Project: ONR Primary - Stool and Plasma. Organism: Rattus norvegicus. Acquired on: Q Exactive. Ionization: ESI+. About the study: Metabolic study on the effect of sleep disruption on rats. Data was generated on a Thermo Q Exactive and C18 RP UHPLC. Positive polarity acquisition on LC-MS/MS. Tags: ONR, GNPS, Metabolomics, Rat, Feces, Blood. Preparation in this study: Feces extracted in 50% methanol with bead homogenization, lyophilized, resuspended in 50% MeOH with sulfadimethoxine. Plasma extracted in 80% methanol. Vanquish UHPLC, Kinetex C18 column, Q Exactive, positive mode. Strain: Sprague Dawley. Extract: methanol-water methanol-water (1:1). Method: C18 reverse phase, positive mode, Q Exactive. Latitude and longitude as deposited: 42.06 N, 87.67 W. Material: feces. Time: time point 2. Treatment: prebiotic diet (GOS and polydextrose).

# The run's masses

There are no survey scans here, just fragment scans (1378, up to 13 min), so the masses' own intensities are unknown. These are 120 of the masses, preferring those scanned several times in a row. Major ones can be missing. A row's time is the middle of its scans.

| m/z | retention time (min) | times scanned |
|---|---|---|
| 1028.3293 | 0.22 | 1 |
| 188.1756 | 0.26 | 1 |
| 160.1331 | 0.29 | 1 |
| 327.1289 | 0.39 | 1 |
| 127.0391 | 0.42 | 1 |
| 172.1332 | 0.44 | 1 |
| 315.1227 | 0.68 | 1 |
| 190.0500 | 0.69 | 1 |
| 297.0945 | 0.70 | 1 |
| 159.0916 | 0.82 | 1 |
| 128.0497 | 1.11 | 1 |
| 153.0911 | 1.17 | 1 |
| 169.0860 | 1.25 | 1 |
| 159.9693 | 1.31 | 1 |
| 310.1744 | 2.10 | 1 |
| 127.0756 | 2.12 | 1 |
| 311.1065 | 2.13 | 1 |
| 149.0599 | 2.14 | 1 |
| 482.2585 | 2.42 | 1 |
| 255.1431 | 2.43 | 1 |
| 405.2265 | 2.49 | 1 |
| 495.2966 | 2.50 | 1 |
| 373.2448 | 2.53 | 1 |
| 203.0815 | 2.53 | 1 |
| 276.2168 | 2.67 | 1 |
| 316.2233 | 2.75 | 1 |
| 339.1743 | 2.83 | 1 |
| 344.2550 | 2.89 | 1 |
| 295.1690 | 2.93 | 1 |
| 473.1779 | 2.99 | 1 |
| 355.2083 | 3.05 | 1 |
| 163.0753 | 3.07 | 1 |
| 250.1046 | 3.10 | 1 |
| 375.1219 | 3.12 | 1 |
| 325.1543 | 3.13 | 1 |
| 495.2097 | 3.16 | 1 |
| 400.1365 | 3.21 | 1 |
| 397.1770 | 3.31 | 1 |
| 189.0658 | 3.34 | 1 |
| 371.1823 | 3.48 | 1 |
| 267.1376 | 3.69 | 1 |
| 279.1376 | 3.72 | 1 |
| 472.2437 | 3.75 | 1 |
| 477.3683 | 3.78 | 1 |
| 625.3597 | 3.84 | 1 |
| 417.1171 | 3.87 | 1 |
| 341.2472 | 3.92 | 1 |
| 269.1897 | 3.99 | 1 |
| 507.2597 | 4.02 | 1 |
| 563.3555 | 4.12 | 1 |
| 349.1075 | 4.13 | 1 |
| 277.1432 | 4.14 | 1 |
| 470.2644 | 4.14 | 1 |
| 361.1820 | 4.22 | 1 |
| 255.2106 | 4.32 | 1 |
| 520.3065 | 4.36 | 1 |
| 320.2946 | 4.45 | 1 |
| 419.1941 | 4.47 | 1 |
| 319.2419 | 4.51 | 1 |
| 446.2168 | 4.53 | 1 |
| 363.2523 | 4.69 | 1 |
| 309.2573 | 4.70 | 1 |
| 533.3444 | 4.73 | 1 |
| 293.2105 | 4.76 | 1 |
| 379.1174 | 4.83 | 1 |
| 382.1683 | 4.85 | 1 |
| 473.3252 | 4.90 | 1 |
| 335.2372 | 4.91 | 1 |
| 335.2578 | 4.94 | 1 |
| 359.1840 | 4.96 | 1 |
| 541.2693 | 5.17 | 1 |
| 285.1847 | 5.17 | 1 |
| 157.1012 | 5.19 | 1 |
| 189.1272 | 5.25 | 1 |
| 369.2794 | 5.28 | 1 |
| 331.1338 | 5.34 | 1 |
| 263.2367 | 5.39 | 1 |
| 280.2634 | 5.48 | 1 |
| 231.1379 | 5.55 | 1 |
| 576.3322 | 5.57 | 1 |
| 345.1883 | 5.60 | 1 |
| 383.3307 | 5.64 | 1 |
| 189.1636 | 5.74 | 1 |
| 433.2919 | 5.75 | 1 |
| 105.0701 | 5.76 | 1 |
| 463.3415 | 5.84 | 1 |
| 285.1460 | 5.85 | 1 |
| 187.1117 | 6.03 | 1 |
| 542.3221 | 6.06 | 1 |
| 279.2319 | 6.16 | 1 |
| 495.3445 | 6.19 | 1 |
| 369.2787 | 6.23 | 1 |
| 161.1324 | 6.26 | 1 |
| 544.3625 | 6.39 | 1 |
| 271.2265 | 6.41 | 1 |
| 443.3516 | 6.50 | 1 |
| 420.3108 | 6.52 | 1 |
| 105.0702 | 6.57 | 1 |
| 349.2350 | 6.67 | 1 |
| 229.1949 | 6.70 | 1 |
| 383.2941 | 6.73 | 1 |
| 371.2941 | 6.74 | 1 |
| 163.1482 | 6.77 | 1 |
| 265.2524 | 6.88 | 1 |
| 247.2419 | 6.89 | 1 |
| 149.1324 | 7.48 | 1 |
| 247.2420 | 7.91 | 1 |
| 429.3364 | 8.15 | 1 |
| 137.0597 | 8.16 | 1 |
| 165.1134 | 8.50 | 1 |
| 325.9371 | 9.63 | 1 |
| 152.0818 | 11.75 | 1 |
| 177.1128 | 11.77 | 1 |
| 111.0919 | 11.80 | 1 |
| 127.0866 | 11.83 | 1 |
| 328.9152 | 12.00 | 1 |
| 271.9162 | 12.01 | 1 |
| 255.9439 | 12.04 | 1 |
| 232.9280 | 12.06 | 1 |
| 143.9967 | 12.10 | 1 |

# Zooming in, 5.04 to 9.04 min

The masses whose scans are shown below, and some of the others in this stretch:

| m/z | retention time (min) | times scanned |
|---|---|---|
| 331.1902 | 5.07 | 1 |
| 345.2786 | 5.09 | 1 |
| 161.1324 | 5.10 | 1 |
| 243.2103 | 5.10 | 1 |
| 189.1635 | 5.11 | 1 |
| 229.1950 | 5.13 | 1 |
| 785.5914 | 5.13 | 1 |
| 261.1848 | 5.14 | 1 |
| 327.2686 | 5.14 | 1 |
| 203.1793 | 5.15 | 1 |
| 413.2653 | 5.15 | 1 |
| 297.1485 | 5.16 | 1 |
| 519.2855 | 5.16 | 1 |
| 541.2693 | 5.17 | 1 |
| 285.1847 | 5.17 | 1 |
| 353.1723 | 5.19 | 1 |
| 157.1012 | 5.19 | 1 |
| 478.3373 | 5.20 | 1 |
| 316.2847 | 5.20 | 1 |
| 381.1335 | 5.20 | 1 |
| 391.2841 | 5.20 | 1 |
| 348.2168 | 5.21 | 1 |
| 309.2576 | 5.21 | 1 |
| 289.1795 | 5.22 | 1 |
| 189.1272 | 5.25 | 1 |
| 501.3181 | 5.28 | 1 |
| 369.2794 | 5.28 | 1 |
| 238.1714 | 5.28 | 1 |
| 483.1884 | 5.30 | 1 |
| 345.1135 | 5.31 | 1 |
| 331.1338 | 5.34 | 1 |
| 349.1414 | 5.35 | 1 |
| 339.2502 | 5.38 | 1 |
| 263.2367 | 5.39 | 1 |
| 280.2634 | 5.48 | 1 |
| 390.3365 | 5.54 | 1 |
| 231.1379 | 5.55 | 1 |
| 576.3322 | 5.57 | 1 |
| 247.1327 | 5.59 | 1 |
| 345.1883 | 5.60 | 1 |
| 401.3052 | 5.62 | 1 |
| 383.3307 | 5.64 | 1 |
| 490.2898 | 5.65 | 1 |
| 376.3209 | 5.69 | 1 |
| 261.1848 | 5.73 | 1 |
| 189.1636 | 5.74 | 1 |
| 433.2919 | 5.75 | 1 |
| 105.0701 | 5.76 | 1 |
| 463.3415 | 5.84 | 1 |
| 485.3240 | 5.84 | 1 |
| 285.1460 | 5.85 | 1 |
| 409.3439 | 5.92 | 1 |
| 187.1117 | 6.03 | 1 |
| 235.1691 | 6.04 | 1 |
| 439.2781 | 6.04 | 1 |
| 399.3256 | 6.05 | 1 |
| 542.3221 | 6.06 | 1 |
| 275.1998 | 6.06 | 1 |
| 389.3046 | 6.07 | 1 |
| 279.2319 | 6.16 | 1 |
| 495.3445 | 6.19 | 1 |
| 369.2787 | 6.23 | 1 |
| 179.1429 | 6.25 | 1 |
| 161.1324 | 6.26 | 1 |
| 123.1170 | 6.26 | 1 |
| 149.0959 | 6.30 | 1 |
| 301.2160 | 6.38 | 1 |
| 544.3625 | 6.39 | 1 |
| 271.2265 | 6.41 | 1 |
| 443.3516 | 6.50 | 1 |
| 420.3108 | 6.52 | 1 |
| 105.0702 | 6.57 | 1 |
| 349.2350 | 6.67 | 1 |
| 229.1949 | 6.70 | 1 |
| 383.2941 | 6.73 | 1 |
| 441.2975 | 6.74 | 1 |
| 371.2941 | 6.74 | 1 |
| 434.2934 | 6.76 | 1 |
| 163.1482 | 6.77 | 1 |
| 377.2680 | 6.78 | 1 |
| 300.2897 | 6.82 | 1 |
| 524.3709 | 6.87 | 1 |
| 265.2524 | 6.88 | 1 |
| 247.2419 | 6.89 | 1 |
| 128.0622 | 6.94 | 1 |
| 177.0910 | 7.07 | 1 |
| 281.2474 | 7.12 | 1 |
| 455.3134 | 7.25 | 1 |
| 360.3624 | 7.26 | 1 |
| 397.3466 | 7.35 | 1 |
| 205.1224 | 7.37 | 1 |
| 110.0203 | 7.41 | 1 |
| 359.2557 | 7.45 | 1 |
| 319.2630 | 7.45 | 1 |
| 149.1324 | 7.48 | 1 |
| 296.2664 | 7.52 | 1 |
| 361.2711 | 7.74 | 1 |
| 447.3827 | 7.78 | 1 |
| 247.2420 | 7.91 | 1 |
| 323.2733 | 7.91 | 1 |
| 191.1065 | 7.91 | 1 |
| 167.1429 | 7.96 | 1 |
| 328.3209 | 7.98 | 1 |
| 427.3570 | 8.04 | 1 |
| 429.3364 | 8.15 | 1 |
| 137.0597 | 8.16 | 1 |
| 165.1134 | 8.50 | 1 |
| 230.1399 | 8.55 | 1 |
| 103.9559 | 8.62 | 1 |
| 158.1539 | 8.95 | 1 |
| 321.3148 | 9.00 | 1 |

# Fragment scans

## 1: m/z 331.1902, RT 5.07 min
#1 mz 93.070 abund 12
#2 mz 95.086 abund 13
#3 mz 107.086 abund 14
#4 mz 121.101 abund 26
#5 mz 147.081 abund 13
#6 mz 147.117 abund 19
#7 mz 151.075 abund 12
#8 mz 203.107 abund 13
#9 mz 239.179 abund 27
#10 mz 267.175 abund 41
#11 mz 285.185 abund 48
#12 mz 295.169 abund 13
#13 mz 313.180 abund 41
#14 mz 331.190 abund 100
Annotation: The ion is C20H27O4+. Confidence 1.00.
Assigned peaks: m/z 93.070 C7H9+; m/z 95.086 C7H11+; m/z 107.086 C8H11+; m/z 121.101 C9H13+; m/z 147.081 C10H11O+; m/z 147.117 C11H15+; m/z 151.075 C9H11O2+; m/z 203.107 C13H15O2+; m/z 239.179 C18H23+; m/z 267.175 C19H23O+; m/z 285.185 C19H25O2+; m/z 295.169 C20H23O2+; m/z 313.180 C20H25O3+; m/z 331.190 precursor

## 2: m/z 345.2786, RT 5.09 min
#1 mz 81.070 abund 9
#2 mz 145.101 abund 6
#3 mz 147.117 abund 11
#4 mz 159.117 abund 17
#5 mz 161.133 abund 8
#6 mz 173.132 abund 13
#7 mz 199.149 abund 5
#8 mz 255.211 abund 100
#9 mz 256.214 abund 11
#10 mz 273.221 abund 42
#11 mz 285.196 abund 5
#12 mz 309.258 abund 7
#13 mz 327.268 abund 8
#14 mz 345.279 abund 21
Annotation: The ion is C23H37O2+. Confidence 0.99. Likely class: Steroids and steroid derivatives.
Assigned peaks: m/z 81.070 C6H9+; m/z 145.101 C11H13+; m/z 147.117 C11H15+; m/z 159.117 C12H15+; m/z 161.133 C12H17+; m/z 173.132 C13H17+; m/z 199.149 C15H19+; m/z 255.211 C19H27+; m/z 273.221 C19H29O+; m/z 309.258 C23H33+; m/z 327.268 C23H35O+; m/z 345.279 precursor

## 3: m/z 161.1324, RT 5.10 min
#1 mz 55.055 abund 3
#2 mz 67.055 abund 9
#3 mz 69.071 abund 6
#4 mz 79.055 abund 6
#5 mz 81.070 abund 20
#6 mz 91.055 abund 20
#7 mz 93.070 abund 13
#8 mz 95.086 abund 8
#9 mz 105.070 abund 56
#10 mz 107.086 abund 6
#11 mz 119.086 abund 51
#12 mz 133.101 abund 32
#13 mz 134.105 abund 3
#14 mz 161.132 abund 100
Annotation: The ion is C12H17+. Confidence 0.99.
Assigned peaks: m/z 55.055 C4H7+; m/z 67.055 C5H7+; m/z 69.071 C5H9+; m/z 79.055 C6H7+; m/z 81.070 C6H9+; m/z 91.055 C7H7+; m/z 93.070 C7H9+; m/z 95.086 C7H11+; m/z 105.070 C8H9+; m/z 107.086 C8H11+; m/z 119.086 C9H11+; m/z 133.101 C10H13+; m/z 161.132 precursor

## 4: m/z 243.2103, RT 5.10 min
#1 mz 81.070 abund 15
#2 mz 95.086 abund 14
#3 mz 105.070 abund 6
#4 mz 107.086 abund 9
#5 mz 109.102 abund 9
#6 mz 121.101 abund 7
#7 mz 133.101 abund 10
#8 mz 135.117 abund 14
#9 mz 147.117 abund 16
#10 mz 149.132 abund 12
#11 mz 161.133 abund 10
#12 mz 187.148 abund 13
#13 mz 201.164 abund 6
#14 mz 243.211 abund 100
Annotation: The ion is C18H27+. Confidence 1.00.
Assigned peaks: m/z 81.070 C6H9+; m/z 95.086 C7H11+; m/z 105.070 C8H9+; m/z 107.086 C8H11+; m/z 109.102 C8H13+; m/z 121.101 C9H13+; m/z 133.101 C10H13+; m/z 135.117 C10H15+; m/z 147.117 C11H15+; m/z 149.132 C11H17+; m/z 161.133 C12H17+; m/z 187.148 C14H19+; m/z 201.164 C15H21+; m/z 243.211 precursor

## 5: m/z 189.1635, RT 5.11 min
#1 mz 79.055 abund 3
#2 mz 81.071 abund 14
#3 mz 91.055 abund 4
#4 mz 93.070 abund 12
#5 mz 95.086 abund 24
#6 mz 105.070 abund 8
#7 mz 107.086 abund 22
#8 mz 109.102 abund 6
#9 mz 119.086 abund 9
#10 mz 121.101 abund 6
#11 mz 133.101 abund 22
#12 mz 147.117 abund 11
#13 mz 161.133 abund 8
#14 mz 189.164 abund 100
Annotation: The ion is C14H21+. Confidence 1.00.
Assigned peaks: m/z 79.055 C6H7+; m/z 81.071 C6H9+; m/z 91.055 C7H7+; m/z 93.070 C7H9+; m/z 95.086 C7H11+; m/z 105.070 C8H9+; m/z 107.086 C8H11+; m/z 109.102 C8H13+; m/z 119.086 C9H11+; m/z 121.101 C9H13+; m/z 133.101 C10H13+; m/z 147.117 C11H15+; m/z 161.133 C12H17+; m/z 189.164 precursor

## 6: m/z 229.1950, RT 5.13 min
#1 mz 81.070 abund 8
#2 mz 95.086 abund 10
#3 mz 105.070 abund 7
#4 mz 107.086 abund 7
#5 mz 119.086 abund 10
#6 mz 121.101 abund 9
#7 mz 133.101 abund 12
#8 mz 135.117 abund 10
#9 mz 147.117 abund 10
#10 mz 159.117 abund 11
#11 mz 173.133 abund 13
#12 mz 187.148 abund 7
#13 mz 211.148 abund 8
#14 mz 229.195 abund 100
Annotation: The ion is C17H25+. Confidence 0.99.
Assigned peaks: m/z 81.070 C6H9+; m/z 95.086 C7H11+; m/z 105.070 C8H9+; m/z 107.086 C8H11+; m/z 119.086 C9H11+; m/z 121.101 C9H13+; m/z 133.101 C10H13+; m/z 135.117 C10H15+; m/z 147.117 C11H15+; m/z 159.117 C12H15+; m/z 173.133 C13H17+; m/z 187.148 C14H19+; m/z 229.195 precursor

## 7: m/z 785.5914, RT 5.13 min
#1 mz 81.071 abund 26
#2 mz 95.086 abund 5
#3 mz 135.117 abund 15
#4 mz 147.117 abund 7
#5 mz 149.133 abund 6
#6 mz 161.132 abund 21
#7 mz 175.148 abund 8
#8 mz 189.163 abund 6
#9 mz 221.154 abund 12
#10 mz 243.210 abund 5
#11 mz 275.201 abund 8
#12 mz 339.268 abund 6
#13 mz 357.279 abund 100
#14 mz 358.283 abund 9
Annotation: The ion is C48H81O8+. Confidence 1.00. Likely class: Steroids and steroid derivatives.
Assigned peaks: m/z 81.071 C6H9+; m/z 95.086 C7H11+; m/z 135.117 C10H15+; m/z 147.117 C11H15+; m/z 149.133 C11H17+; m/z 161.132 C12H17+; m/z 175.148 C13H19+; m/z 189.163 C14H21+; m/z 221.154 C14H21O2+; m/z 243.210 C18H27+; m/z 275.201 C18H27O2+; m/z 339.268 C24H35O+; m/z 357.279 C24H37O2+

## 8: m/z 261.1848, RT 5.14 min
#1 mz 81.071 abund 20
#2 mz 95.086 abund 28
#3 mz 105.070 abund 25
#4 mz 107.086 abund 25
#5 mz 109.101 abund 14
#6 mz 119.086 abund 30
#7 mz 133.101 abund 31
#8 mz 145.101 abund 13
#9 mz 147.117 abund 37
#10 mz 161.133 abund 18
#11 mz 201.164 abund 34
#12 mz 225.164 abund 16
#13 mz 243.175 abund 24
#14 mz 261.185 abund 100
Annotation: The ion is C17H25O2+. Confidence 1.00.
Assigned peaks: m/z 81.071 C6H9+; m/z 95.086 C7H11+; m/z 105.070 C8H9+; m/z 107.086 C8H11+; m/z 109.101 C8H13+; m/z 119.086 C9H11+; m/z 133.101 C10H13+; m/z 145.101 C11H13+; m/z 147.117 C11H15+; m/z 161.133 C12H17+; m/z 201.164 C15H21+; m/z 225.164 C17H21+; m/z 243.175 C17H23O+; m/z 261.185 precursor

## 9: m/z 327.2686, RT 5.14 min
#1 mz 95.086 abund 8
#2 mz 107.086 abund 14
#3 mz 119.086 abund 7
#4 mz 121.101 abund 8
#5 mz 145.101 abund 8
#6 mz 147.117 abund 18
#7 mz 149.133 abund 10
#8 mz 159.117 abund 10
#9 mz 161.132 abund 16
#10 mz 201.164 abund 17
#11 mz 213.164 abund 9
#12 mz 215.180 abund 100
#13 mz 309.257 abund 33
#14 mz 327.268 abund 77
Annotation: The ion is C23H35O+. Confidence 1.00. Likely class: Steroids and steroid derivatives.
Assigned peaks: m/z 95.086 C7H11+; m/z 107.086 C8H11+; m/z 119.086 C9H11+; m/z 121.101 C9H13+; m/z 145.101 C11H13+; m/z 147.117 C11H15+; m/z 149.133 C11H17+; m/z 159.117 C12H15+; m/z 161.132 C12H17+; m/z 201.164 C15H21+; m/z 213.164 C16H21+; m/z 215.180 C16H23+; m/z 309.257 C23H33+; m/z 327.268 precursor

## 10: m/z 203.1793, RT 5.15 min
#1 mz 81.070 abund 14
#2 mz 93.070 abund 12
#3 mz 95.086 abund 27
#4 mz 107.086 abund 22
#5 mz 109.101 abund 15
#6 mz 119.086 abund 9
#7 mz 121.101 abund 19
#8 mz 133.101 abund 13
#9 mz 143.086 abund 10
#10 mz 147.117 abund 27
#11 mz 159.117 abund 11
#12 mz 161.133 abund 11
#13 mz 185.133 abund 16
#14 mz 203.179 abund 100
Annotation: The ion is C15H23+. Confidence 1.00.
Assigned peaks: m/z 81.070 C6H9+; m/z 93.070 C7H9+; m/z 95.086 C7H11+; m/z 107.086 C8H11+; m/z 109.101 C8H13+; m/z 119.086 C9H11+; m/z 121.101 C9H13+; m/z 133.101 C10H13+; m/z 147.117 C11H15+; m/z 159.117 C12H15+; m/z 161.133 C12H17+; m/z 203.179 precursor

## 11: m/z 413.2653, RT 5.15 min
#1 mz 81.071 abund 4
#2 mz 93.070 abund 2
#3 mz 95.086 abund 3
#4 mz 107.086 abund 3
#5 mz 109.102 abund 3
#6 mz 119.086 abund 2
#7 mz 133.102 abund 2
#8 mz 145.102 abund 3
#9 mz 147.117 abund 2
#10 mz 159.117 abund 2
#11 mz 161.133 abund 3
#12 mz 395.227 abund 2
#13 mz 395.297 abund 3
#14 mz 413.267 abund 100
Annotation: Tentatively 7alpha-hydroxy-3-oxo-5beta-cholan-24-oate, CC(CCC(=O)O)C1CCC2C3C(O)CC4CC(=O)CCC4(C)C3CCC12C (C24H38O4, [M+Na]+). Confidence 0.58. Likely class: Steroids and steroid derivatives. A better scan would help confirm this.
Assigned peaks: m/z 81.071 C6H9+; m/z 93.070 C7H9+; m/z 95.086 C7H11+; m/z 107.086 C8H11+; m/z 109.102 C8H13+; m/z 119.086 C9H11+; m/z 133.102 C10H13+; m/z 145.102 C11H13+; m/z 147.117 C11H15+; m/z 159.117 C12H15+; m/z 161.133 C12H17+; m/z 413.267 precursor
Candidates for C24H38O4 [M+Na]+, with the chance of each: 7alpha-hydroxy-3-oxo-5beta-cholan-24-oate, CC(CCC(=O)O)C1CCC2C3C(O)CC4CC(=O)CCC4(C)C3CCC12C (58%); 12-Ketolithocholic acid, CC(CCC(=O)O)C1CCC2C3CCC4CC(O)CCC4(C)C3CC(=O)C12C (13%); CC(CCC(=O)O)C1CCC2C3CC(=O)C4CC(O)CCC4(C)C3CCC12C (10%); COC(=O)CC(C)C1CCC2C3C(O)CC4CC(=O)CCC4(C)C3CCC12C (4%); none of these (15%)

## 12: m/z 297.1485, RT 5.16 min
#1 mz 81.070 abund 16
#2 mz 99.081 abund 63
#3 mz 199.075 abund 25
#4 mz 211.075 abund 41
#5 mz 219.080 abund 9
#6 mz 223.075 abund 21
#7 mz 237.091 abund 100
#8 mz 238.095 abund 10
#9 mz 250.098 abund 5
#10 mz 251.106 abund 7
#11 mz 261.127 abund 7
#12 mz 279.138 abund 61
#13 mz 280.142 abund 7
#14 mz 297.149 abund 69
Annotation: The ion is C19H21O3+. Confidence 1.00.
Assigned peaks: m/z 81.070 C6H9+; m/z 99.081 C6H11O+; m/z 199.075 C13H11O2+; m/z 211.075 C14H11O2+; m/z 219.080 C16H11O+; m/z 223.075 C15H11O2+; m/z 237.091 C16H13O2+; m/z 251.106 C17H15O2+; m/z 261.127 C19H17O+; m/z 279.138 C19H19O2+; m/z 297.149 precursor

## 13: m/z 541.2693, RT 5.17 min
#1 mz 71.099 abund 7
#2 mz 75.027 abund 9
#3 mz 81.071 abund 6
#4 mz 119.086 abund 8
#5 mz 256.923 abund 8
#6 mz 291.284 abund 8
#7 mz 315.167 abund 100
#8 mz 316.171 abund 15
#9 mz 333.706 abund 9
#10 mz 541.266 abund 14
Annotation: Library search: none. No formula scored well. Small ions: 119.086 C9H11+, 81.071 C6H9+.

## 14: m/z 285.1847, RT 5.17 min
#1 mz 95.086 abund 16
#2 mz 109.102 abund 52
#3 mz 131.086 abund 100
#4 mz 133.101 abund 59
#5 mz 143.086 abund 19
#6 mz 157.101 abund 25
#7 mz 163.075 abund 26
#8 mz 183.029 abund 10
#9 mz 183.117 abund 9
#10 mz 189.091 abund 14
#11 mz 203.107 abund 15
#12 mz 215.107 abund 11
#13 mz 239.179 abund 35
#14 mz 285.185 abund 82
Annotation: The ion is C19H25O2+. Confidence 1.00.
Assigned peaks: m/z 95.086 C7H11+; m/z 109.102 C8H13+; m/z 131.086 C10H11+; m/z 133.101 C10H13+; m/z 143.086 C11H11+; m/z 157.101 C12H13+; m/z 163.075 C10H11O2+; m/z 183.117 C14H15+; m/z 189.091 C12H13O2+; m/z 203.107 C13H15O2+; m/z 215.107 C14H15O2+; m/z 239.179 C18H23+; m/z 285.185 precursor

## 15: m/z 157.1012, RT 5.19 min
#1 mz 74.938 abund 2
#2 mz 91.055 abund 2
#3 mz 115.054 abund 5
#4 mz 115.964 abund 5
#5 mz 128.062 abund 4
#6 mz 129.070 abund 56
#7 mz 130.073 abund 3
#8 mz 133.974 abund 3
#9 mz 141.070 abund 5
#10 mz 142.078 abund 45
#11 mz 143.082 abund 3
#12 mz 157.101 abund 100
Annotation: The ion is C12H13+. Confidence 1.00.
Assigned peaks: m/z 91.055 C7H7+; m/z 115.054 C9H7+; m/z 129.070 C10H9+; m/z 141.070 C11H9+; m/z 142.078 C11H10+•; m/z 157.101 precursor

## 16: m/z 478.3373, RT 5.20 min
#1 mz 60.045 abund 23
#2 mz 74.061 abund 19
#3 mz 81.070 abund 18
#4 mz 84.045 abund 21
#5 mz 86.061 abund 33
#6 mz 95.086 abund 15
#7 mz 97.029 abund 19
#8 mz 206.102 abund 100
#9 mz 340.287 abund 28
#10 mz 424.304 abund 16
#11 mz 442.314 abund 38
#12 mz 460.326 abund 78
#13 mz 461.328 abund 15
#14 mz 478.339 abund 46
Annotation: Likely formula C24H47NO8 ([M+H]+, ion C24H48NO8+). Confidence 0.92.
Assigned peaks: m/z 60.045 C2H6NO+; m/z 74.061 C3H8NO+; m/z 81.070 C6H9+; m/z 84.045 C4H6NO+; m/z 86.061 C4H8NO+; m/z 95.086 C7H11+; m/z 97.029 C5H5O2+; m/z 206.102 C8H16NO5+; m/z 460.326 C24H46NO7+; m/z 478.339 precursor

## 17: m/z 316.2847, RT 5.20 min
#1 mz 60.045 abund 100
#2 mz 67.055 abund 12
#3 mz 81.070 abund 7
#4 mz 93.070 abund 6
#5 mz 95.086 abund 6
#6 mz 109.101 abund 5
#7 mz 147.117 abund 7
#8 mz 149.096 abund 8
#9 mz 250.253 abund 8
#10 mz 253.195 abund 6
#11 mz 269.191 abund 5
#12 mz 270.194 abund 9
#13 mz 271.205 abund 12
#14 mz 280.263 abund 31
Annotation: Likely formula C18H37NO3 ([M+H]+, ion C18H38NO3+). Confidence 0.96.
Assigned peaks: m/z 60.045 C2H6NO+; m/z 67.055 C5H7+; m/z 81.070 C6H9+; m/z 93.070 C7H9+; m/z 95.086 C7H11+; m/z 109.101 C8H13+; m/z 147.117 C11H15+; m/z 149.096 C10H13O+; m/z 250.253 C17H32N+; m/z 280.263 C18H34NO+

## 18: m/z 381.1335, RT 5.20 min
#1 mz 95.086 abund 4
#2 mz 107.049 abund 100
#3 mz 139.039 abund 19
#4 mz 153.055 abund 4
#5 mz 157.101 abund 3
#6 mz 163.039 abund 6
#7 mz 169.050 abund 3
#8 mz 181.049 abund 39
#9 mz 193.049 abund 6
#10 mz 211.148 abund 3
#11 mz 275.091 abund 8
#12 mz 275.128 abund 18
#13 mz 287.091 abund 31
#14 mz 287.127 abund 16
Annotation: Likely formula C22H20O6 ([M+H]+, ion C22H21O6+). Confidence 0.95. Likely class: Diarylheptanoids.
Assigned peaks: m/z 107.049 C7H7O+; m/z 139.039 C7H7O3+; m/z 163.039 C9H7O3+; m/z 181.049 C9H9O4+; m/z 193.049 C10H9O4+; m/z 275.091 C15H15O5+; m/z 287.091 C16H15O5+
Candidates for C22H20O6 [M+H]+, with the chance of each: O=C(CCc1ccc(O)cc1)c1c(O)cc(O)c(Cc2ccccc2O)c1O (in silico) (17%); CC(=O)c1c(O)c(Cc2ccccc2O)c(O)c(Cc2ccccc2O)c1O (4%); none of these (79%)

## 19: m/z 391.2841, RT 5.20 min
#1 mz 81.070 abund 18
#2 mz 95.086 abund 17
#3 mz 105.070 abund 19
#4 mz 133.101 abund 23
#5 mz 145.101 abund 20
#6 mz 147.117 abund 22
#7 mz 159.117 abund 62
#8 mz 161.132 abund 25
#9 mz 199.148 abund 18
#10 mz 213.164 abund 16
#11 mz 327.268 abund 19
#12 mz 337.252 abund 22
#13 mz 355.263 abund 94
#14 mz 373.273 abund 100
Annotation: Appears at about the same time as scan 11, and together they fit one molecule, C24H38O4, as [M+Na]+ there and [M+H]+ here. The ion is then C24H39O4+.
Assigned peaks: m/z 81.070 C6H9+; m/z 95.086 C7H11+; m/z 105.070 C8H9+; m/z 133.101 C10H13+; m/z 145.101 C11H13+; m/z 147.117 C11H15+; m/z 159.117 C12H15+; m/z 161.132 C12H17+; m/z 199.148 C15H19+; m/z 213.164 C16H21+; m/z 327.268 C23H35O+; m/z 337.252 C24H33O+; m/z 355.263 C24H35O2+; m/z 373.273 C24H37O3+
Candidates for C24H38O4 [M+H]+, with the chance of each: CC(CCC(=O)O)C1CCC2C3CC(=O)C4CC(O)CCC4(C)C3CCC12C (9%); 3beta,7beta-Dihydroxychol-5-en-24-oic Acid, CC(CCC(=O)O)C1CCC2C3C(O)C=C4CC(O)CCC4(C)C3CCC12C (5%); none of these (86%)

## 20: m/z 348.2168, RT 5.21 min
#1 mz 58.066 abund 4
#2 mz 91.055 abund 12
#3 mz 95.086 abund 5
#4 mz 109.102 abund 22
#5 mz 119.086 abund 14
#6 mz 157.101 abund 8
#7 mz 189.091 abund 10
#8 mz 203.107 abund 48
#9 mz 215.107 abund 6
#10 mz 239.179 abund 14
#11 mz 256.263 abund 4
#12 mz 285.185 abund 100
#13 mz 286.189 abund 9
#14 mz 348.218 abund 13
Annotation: Likely formula C20H26O4 ([M+NH4]+, ion C20H30NO4+). Confidence 0.98. Likely class: Prenol lipids.
Assigned peaks: m/z 91.055 C7H7+; m/z 95.086 C7H11+; m/z 109.102 C8H13+; m/z 119.086 C9H11+; m/z 157.101 C12H13+; m/z 189.091 C12H13O2+; m/z 203.107 C13H15O2+; m/z 215.107 C14H15O2+; m/z 239.179 C18H23+; m/z 285.185 C19H25O2+; m/z 348.218 precursor
Candidates for C20H26O4 [M+NH4]+, with the chance of each: CC(C(=O)O)c1ccc2c(c1)CCC1C(C)(C(=O)O)CCCC21C (36%); none of these (64%)

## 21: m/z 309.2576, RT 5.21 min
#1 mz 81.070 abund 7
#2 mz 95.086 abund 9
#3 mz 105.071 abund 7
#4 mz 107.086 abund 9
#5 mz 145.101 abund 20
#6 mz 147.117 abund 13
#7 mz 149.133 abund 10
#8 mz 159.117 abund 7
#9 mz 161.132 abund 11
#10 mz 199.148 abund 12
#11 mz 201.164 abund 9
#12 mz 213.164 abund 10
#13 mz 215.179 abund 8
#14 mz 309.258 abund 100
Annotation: The ion is C23H33+. Confidence 0.92. Likely class: Steroids and steroid derivatives.
Assigned peaks: m/z 81.070 C6H9+; m/z 95.086 C7H11+; m/z 105.071 C8H9+; m/z 107.086 C8H11+; m/z 145.101 C11H13+; m/z 147.117 C11H15+; m/z 149.133 C11H17+; m/z 159.117 C12H15+; m/z 161.132 C12H17+; m/z 199.148 C15H19+; m/z 201.164 C15H21+; m/z 213.164 C16H21+; m/z 215.179 C16H23+; m/z 309.258 precursor

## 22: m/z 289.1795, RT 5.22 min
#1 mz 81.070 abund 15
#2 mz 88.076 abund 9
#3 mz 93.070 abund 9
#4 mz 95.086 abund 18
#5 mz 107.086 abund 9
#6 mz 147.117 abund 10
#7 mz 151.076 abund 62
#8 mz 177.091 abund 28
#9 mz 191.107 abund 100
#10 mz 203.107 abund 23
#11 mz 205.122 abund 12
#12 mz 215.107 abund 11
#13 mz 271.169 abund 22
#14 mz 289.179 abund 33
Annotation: The ion is C18H25O3+. Confidence 0.99.
Assigned peaks: m/z 81.070 C6H9+; m/z 93.070 C7H9+; m/z 95.086 C7H11+; m/z 107.086 C8H11+; m/z 147.117 C11H15+; m/z 151.076 C9H11O2+; m/z 177.091 C11H13O2+; m/z 191.107 C12H15O2+; m/z 203.107 C13H15O2+; m/z 205.122 C13H17O2+; m/z 215.107 C14H15O2+; m/z 271.169 C18H23O2+; m/z 289.179 precursor

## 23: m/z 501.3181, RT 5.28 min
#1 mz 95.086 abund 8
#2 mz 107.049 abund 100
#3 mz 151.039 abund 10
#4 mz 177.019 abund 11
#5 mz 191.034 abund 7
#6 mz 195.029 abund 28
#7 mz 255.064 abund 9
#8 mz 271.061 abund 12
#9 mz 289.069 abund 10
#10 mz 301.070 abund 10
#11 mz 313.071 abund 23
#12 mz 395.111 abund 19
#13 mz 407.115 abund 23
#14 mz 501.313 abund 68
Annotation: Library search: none. Ranked ion formulas (unconfirmed): C23H50O9P+, score 0.15. Small ions: 107.049 C7H7O+, 95.086 C7H11+.

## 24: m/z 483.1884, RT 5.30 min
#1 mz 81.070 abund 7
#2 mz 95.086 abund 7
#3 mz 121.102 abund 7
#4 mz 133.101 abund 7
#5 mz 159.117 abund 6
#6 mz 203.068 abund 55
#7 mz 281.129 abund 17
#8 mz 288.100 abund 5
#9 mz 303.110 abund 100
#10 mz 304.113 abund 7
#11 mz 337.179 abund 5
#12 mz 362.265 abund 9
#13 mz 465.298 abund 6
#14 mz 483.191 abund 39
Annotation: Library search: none. No formula scored well. Small ions: 159.117 C12H15+, 133.101 C10H13+, 121.102 C9H13+, 95.086 C7H11+, 81.070 C6H9+.

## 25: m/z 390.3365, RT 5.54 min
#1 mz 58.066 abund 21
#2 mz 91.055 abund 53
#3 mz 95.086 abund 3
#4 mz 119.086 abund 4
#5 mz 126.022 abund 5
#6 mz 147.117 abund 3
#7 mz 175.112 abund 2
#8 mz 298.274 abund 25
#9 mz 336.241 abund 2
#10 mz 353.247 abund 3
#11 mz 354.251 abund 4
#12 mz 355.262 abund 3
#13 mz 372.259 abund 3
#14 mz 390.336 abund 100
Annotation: Likely formula C25H44NO2 ([M]+, ion C25H44NO2+). Confidence 0.91. Likely class: Benzene and substituted derivatives.
Assigned peaks: m/z 58.066 C3H8N+; m/z 91.055 C7H7+; m/z 95.086 C7H11+; m/z 119.086 C9H11+; m/z 147.117 C11H15+; m/z 175.112 C12H15O+; m/z 298.274 C18H36NO2+; m/z 390.336 precursor
Candidates for C25H44NO2 [M]+, with the chance of each: C[N+](C)(CCCCCCCCCCCCCCCC(=O)O)Cc1ccccc1 (in silico) (20%); COC(=O)CCCCCCCCCCCCCC[N+](C)(C)Cc1ccccc1 (in silico) (3%); none of these (77%)

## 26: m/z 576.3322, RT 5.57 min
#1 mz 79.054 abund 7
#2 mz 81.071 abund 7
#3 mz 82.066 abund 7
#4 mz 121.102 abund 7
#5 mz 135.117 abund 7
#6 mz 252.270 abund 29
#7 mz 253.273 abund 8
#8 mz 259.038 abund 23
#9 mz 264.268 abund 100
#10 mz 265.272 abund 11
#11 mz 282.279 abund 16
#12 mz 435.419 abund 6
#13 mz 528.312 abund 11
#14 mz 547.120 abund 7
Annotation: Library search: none. No formula scored well. Small ions: 135.117 C10H15+, 82.066 C5H8N+, 81.071 C6H9+, 79.054 C6H7+.

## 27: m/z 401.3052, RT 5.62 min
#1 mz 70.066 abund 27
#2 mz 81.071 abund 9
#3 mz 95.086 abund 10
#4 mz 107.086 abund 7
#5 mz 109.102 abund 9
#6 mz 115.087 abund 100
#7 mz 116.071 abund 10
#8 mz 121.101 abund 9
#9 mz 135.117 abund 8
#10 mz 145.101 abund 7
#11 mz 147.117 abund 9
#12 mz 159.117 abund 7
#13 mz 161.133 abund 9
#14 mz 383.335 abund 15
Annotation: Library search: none. No formula scored well. Small ions: 161.133 C12H17+, 159.117 C12H15+, 147.117 C11H15+, 145.101 C11H13+, 135.117 C10H15+, 121.101 C9H13+, 116.071 C5H10NO2+, 115.087 C5H11N2O+, 109.102 C8H13+, 107.086 C8H11+, 95.086 C7H11+, 81.071 C6H9+, 70.066 C4H8N+.

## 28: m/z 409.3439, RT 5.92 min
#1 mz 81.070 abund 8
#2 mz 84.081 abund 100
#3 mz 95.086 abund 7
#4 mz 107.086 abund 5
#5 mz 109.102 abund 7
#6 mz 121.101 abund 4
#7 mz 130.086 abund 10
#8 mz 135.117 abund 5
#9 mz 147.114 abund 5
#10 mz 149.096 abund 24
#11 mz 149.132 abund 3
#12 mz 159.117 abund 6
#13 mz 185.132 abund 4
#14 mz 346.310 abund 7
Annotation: Level 3: C24H44N2O3 | [M+H]+ | FA 18:2 amide of lysine or isomer. The chain is known only by its carbons and double bonds.
Assigned peaks: m/z 81.070 C6H9+; m/z 84.081 C5H10N+; m/z 95.086 C7H11+; m/z 107.086 C8H11+; m/z 109.102 C8H13+; m/z 121.101 C9H13+; m/z 130.086 C6H12NO2+; m/z 135.117 C10H15+; m/z 147.114 C6H15N2O2+; m/z 149.096 C10H13O+; m/z 159.117 C12H15+; m/z 346.310 C23H40NO+

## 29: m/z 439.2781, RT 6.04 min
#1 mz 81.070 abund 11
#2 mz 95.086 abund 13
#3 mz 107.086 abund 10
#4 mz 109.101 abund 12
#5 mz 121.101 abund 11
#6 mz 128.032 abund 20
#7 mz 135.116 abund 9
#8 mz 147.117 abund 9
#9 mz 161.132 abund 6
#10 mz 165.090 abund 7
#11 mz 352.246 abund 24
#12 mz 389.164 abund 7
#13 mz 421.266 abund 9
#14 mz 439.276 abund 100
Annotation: Likely formula C21H40N2O6 ([M+Na]+, ion C21H40N2NaO6+). Confidence 0.94. Likely class: Carboxylic acids and derivatives.
Assigned peaks: m/z 81.070 C6H9+; m/z 95.086 C7H11+; m/z 107.086 C8H11+; m/z 109.101 C8H13+; m/z 121.101 C9H13+; m/z 128.032 C3H7NNaO3+; m/z 135.116 C10H15+; m/z 147.117 C11H15+; m/z 161.132 C12H17+; m/z 165.090 C10H13O2+; m/z 352.246 C18H35NNaO4+; m/z 439.276 precursor
Candidates for C21H40N2O6 [M+Na]+, with the chance of each: CCCCCCCCCCCCCC(O)CC(=O)NCC(=O)NC(CO)C(=O)O (in silico) (9%); CC(C)CCCCCCCCCCC(O)CC(=O)NCC(=O)NC(CO)C(=O)O (in silico) (7%); none of these (84%)

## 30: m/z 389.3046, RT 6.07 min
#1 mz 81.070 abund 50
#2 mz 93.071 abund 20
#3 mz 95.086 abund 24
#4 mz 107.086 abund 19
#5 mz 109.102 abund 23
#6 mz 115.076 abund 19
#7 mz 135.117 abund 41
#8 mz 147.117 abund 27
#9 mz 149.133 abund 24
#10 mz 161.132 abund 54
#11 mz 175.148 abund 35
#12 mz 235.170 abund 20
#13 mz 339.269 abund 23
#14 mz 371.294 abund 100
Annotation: The ion is C25H41O3+. Confidence 1.00. Likely class: Steroids and steroid derivatives.
Assigned peaks: m/z 81.070 C6H9+; m/z 93.071 C7H9+; m/z 95.086 C7H11+; m/z 107.086 C8H11+; m/z 109.102 C8H13+; m/z 115.076 C6H11O2+; m/z 135.117 C10H15+; m/z 147.117 C11H15+; m/z 149.133 C11H17+; m/z 161.132 C12H17+; m/z 175.148 C13H19+; m/z 235.170 C15H23O2+; m/z 339.269 C24H35O+; m/z 371.294 C25H39O2+
Candidates for C25H42O4 [M+H-H2O]+, with the chance of each: Methyl Deoxycholate, COC(=O)CCC(C)C1CCC2C3CCC4CC(O)CCC4(C)C3CC(O)C12C (23%); COC1CCC2(C)C(CCC3C2CC(O)C2(C)C(C(C)CCC(=O)O)CCC32)C1 (3%); none of these (74%)

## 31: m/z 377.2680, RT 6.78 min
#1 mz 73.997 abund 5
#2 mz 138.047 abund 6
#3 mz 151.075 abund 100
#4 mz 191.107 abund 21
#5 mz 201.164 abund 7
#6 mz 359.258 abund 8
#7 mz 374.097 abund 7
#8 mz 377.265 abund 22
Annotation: The ion is C23H37O4+. Confidence 0.96. Likely class: Benzopyrans.
Assigned peaks: m/z 151.075 C9H11O2+; m/z 191.107 C12H15O2+; m/z 201.164 C15H21+; m/z 359.258 C23H35O3+; m/z 377.265 precursor

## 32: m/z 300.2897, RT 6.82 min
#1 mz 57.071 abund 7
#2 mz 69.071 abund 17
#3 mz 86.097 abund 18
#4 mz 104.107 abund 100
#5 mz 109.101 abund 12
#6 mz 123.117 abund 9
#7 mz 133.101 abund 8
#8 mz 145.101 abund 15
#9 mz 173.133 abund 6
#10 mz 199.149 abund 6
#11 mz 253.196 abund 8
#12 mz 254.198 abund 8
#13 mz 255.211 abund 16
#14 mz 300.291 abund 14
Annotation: Likely formula C18H37NO2 ([M+H]+, ion C18H38NO2+). Confidence 0.91.
Assigned peaks: m/z 57.071 C4H9+; m/z 69.071 C5H9+; m/z 86.097 C5H12N+; m/z 104.107 C5H14NO+; m/z 109.101 C8H13+; m/z 123.117 C9H15+; m/z 133.101 C10H13+; m/z 300.291 precursor

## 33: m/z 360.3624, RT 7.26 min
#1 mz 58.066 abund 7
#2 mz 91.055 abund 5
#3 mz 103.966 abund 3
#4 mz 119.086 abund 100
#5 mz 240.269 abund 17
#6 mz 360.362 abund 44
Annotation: The ion is C25H46N+. Confidence 1.00. Likely class: Benzene and substituted derivatives.
Assigned peaks: m/z 58.066 C3H8N+; m/z 91.055 C7H7+; m/z 119.086 C9H11+; m/z 240.269 C16H34N+; m/z 360.362 precursor

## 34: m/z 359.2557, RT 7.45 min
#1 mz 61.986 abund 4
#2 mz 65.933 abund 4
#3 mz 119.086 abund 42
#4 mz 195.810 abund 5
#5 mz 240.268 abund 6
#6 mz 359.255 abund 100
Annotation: Likely formula C21H36O3 ([M+Na]+, ion C21H36NaO3+). Confidence 0.71.
Assigned peaks: m/z 119.086 C9H11+; m/z 359.255 precursor
Candidates for C21H36O3 [M+Na]+, with the chance of each: Pregnanetriol, CC(O)C1(O)CCC2C3CCC4CC(O)CCC4(C)C3CCC21C (27%); none of these (73%)

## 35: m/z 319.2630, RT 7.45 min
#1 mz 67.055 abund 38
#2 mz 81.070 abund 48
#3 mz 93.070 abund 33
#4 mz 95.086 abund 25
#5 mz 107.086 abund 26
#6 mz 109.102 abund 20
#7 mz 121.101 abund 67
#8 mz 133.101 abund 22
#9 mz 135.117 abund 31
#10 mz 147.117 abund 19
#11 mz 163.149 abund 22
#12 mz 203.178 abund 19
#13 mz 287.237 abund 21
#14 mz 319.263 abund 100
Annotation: A weak lead: FA 20:3;O methyl ester, C21H36O3, [M+H-H2O]+. Confidence 0.72.
Assigned peaks: m/z 67.055 C5H7+; m/z 81.070 C6H9+; m/z 93.070 C7H9+; m/z 95.086 C7H11+; m/z 107.086 C8H11+; m/z 109.102 C8H13+; m/z 121.101 C9H13+; m/z 133.101 C10H13+; m/z 135.117 C10H15+; m/z 147.117 C11H15+; m/z 163.149 C12H19+; m/z 287.237 C20H31O+; m/z 319.263 precursor

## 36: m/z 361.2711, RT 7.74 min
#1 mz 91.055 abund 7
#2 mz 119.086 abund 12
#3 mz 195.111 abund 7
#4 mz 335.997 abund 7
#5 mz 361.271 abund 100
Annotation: The ion is C21H38NaO3+. This ion alone may not settle the call. Confidence 0.98.
Assigned peaks: m/z 91.055 C7H7+; m/z 119.086 C9H11+; m/z 361.271 precursor

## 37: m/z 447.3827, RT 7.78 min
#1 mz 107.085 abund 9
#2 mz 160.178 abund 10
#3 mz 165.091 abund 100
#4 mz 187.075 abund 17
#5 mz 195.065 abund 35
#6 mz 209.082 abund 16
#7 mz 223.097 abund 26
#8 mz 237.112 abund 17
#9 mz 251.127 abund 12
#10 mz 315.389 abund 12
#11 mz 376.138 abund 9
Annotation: Likely formula C29H50O3 ([M+H]+, ion C29H51O3+).

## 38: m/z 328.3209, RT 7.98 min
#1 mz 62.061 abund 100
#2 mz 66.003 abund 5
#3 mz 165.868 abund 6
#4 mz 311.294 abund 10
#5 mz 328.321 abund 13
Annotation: [M+H]+ of C20H41NO2; a weak lead is NAE 18:0, CCCCCCCCCCCCCCCCCC(=O)NCCO or something close to it. Confidence 0.60. Likely class: Organonitrogen compounds.
Assigned peaks: m/z 62.061 C2H8NO+; m/z 311.294 C20H39O2+; m/z 328.321 precursor

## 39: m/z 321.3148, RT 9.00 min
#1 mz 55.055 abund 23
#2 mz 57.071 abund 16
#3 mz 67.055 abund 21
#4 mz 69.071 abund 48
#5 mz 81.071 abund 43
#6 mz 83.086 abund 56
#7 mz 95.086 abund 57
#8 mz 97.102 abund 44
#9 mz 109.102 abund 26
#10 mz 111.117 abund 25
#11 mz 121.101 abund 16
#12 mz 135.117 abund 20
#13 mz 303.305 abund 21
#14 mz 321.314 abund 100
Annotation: The ion is C22H41O+. Confidence 1.00. Likely class: Fatty Acyls.
Assigned peaks: m/z 55.055 C4H7+; m/z 57.071 C4H9+; m/z 67.055 C5H7+; m/z 69.071 C5H9+; m/z 81.071 C6H9+; m/z 83.086 C6H11+; m/z 95.086 C7H11+; m/z 97.102 C7H13+; m/z 109.102 C8H13+; m/z 111.117 C8H15+; m/z 121.101 C9H13+; m/z 135.117 C10H15+; m/z 303.305 C22H39+; m/z 321.314 precursor

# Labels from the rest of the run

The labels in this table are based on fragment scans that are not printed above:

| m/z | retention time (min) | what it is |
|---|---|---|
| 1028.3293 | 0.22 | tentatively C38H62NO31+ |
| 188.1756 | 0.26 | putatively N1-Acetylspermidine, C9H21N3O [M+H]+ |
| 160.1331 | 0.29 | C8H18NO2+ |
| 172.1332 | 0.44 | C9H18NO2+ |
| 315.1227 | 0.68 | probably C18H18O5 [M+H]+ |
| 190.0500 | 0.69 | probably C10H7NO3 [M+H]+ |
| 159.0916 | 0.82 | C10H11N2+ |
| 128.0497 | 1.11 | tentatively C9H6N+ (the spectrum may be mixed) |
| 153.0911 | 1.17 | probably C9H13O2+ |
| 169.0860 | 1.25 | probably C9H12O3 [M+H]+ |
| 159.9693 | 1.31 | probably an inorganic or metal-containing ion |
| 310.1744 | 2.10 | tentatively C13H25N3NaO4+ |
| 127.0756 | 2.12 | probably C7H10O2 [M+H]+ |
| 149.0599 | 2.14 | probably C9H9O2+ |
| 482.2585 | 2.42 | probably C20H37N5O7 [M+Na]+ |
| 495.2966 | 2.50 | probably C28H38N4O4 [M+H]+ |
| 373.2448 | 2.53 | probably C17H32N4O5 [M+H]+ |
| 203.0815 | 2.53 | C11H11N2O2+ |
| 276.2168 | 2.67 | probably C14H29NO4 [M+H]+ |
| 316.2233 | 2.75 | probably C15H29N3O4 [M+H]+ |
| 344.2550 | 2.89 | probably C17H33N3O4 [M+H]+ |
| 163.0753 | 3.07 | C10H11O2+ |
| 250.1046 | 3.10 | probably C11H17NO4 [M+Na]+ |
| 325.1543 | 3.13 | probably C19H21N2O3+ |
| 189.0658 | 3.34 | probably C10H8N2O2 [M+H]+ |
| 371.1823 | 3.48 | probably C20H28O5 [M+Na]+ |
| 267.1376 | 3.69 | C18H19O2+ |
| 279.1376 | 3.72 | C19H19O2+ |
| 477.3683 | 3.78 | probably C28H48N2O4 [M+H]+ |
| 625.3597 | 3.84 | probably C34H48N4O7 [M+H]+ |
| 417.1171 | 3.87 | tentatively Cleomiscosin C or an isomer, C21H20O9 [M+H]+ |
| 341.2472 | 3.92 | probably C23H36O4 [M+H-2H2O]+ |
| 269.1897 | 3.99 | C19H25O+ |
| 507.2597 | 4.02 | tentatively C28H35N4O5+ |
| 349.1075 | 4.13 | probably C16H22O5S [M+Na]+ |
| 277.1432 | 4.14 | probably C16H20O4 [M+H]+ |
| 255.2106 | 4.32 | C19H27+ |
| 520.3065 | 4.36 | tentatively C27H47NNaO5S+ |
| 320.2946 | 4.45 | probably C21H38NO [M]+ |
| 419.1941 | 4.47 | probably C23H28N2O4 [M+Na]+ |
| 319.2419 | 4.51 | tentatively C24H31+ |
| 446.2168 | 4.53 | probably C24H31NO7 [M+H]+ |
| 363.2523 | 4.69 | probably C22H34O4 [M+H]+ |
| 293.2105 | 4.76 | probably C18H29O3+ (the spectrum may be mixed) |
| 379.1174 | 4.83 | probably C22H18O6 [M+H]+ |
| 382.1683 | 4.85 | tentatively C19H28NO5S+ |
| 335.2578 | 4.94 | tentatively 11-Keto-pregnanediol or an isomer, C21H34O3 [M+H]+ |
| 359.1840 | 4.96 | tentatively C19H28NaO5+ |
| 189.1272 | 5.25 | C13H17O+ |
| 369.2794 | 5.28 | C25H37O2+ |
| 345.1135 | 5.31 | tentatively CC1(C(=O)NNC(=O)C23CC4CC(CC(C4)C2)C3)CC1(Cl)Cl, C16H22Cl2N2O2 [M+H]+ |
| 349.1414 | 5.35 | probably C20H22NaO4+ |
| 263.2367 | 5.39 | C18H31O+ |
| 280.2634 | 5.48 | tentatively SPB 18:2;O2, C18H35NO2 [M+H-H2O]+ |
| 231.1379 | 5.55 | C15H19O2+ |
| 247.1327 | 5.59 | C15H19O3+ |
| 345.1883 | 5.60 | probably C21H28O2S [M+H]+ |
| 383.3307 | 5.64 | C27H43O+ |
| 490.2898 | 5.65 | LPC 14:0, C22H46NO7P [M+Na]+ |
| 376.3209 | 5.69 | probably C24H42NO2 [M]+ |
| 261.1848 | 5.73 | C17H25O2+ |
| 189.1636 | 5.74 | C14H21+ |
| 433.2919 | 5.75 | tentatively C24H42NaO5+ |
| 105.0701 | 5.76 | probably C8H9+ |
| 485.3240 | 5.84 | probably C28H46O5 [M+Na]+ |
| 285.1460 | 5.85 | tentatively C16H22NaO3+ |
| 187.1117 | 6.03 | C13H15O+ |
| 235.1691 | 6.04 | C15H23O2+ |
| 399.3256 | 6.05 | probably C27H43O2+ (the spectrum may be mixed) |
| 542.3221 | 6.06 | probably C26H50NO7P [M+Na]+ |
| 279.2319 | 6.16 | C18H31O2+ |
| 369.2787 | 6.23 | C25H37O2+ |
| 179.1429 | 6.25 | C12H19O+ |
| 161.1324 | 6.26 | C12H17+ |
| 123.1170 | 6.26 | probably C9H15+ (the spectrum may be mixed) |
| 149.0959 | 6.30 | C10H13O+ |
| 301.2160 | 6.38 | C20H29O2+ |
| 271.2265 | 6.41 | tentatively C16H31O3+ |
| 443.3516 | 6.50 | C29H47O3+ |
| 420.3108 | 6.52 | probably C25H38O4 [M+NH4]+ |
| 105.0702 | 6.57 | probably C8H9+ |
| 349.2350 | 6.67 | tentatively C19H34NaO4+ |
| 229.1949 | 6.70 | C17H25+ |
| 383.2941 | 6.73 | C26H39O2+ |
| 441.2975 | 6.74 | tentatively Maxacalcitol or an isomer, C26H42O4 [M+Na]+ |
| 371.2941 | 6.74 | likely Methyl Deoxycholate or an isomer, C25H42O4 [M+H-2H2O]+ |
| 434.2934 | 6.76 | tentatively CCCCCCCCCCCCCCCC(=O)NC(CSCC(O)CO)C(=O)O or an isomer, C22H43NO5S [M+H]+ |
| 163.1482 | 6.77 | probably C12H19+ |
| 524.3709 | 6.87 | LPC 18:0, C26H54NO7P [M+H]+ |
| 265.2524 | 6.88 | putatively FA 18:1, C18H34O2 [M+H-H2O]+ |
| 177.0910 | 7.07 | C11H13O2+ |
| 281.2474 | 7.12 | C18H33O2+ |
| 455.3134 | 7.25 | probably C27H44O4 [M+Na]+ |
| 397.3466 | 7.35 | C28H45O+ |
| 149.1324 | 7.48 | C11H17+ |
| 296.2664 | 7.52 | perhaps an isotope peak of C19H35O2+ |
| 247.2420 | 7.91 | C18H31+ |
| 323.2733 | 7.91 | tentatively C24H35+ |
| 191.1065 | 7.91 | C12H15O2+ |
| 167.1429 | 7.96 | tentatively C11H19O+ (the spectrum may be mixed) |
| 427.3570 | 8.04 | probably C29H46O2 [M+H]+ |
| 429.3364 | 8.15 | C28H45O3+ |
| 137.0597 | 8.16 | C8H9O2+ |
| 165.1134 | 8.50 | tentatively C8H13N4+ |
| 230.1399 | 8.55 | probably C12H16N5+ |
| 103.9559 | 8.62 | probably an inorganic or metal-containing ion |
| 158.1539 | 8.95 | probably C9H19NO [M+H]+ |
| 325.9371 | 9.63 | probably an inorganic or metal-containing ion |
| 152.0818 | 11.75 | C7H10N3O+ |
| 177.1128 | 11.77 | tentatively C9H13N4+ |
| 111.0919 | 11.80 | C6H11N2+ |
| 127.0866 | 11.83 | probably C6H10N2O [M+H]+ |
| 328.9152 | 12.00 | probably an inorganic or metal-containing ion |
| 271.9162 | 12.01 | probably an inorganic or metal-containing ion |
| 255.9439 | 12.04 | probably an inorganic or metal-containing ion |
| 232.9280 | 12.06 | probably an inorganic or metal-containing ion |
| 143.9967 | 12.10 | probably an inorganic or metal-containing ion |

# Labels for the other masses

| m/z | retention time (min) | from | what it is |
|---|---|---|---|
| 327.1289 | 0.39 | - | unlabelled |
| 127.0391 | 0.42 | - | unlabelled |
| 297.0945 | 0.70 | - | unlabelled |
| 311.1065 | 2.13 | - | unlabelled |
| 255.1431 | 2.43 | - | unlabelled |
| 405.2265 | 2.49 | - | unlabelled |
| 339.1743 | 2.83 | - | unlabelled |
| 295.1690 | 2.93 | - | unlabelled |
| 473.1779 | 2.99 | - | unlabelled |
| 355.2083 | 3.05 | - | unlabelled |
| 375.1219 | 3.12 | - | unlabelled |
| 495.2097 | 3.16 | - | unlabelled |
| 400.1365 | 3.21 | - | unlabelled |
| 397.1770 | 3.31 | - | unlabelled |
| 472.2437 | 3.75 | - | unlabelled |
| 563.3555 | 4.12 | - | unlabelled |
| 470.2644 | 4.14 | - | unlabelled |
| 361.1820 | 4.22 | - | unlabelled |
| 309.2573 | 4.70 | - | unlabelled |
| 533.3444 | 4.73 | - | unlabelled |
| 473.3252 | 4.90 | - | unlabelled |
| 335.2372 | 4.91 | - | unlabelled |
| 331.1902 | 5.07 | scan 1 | C20H27O4+ |
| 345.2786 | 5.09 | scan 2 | C23H37O2+ |
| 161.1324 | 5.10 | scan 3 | C12H17+ |
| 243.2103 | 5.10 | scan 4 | C18H27+ |
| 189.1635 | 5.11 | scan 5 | C14H21+ |
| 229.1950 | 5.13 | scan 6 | C17H25+ |
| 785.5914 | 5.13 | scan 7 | C48H81O8+ |
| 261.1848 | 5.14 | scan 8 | C17H25O2+ |
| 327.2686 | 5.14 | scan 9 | C23H35O+ |
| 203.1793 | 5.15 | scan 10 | C15H23+ |
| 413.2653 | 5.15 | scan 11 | tentatively 7alpha-hydroxy-3-oxo-5beta-cholan-24-oate, C24H38O4 [M+Na]+ |
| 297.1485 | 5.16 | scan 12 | C19H21O3+ |
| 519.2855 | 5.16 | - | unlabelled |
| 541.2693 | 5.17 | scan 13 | unlabelled |
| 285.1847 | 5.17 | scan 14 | C19H25O2+ |
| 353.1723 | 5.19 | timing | probably [M+Na]+ of the molecule that gives 348.2168 (C20H26O4) |
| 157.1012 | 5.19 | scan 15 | C12H13+ |
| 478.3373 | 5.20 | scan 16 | probably C24H47NO8 [M+H]+ |
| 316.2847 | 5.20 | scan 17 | probably C18H37NO3 [M+H]+ |
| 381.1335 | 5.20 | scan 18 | probably C22H20O6 [M+H]+ |
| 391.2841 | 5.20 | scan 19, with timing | probably [M+H]+ of the molecule that gives 413.2653 (tentatively 7alpha-hydroxy-3-oxo-5beta-cholan-24-oate) |
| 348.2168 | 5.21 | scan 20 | probably C20H26O4 [M+NH4]+ |
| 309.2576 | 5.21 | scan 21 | C23H33+ |
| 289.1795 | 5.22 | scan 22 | C18H25O3+ |
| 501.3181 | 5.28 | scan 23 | unlabelled |
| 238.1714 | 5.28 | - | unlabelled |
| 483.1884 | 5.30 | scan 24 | unlabelled |
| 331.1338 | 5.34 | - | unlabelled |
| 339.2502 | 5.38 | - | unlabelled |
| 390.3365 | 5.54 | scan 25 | probably C25H44NO2 [M]+ |
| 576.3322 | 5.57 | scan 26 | unlabelled |
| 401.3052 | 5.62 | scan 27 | unlabelled |
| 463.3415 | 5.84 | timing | probably [M+H]+ of the molecule that gives 485.3240 (C28H46O5) |
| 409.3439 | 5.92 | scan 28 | tentatively FA 18:2 amide of lysine or an isomer, C24H44N2O3 [M+H]+ |
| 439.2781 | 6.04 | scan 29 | probably C21H40N2O6 [M+Na]+ |
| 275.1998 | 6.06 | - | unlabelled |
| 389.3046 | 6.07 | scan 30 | C25H41O3+ |
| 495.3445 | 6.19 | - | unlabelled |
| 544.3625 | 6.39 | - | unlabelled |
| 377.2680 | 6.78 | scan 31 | C23H37O4+ |
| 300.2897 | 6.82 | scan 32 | probably C18H37NO2 [M+H]+ |
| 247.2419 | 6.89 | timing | probably [M+H-2H2O]+ of the molecule that gives 265.2524 (putatively FA 18:1) |
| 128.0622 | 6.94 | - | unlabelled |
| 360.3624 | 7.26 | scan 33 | C25H46N+ |
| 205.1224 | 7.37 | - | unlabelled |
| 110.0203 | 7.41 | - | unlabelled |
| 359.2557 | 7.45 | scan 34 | probably C21H36O3 [M+Na]+ |
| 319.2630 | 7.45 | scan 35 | tentatively FA 20:3;O methyl ester, C21H36O3 [M+H-H2O]+ |
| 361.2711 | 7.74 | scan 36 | probably C21H38NaO3+ |
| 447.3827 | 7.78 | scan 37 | probably C29H50O3 [M+H]+ |
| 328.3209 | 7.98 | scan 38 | tentatively NAE 18:0 or an isomer, C20H41NO2 [M+H]+ |
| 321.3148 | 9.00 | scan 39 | C22H41O+ |

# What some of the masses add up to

- At 5.15 min, 2 masses probably come from one molecule, tentatively 7alpha-hydroxy-3-oxo-5beta-cholan-24-oate (C24H38O4): 413.2653 [M+Na]+ and 391.2841 [M+H]+.
- At 5.21 min, 2 masses probably come from one molecule, C20H26O4: 348.2168 [M+NH4]+ and 353.1723 [M+Na]+.
- At 5.84 min, 2 masses probably come from one molecule, C28H46O5: 485.3240 [M+Na]+ and 463.3415 [M+H]+.
- At 6.88 min, 2 masses probably come from one molecule, putatively FA 18:1 (C18H34O2): 265.2524 [M+H-H2O]+ and 247.2419 [M+H-2H2O]+.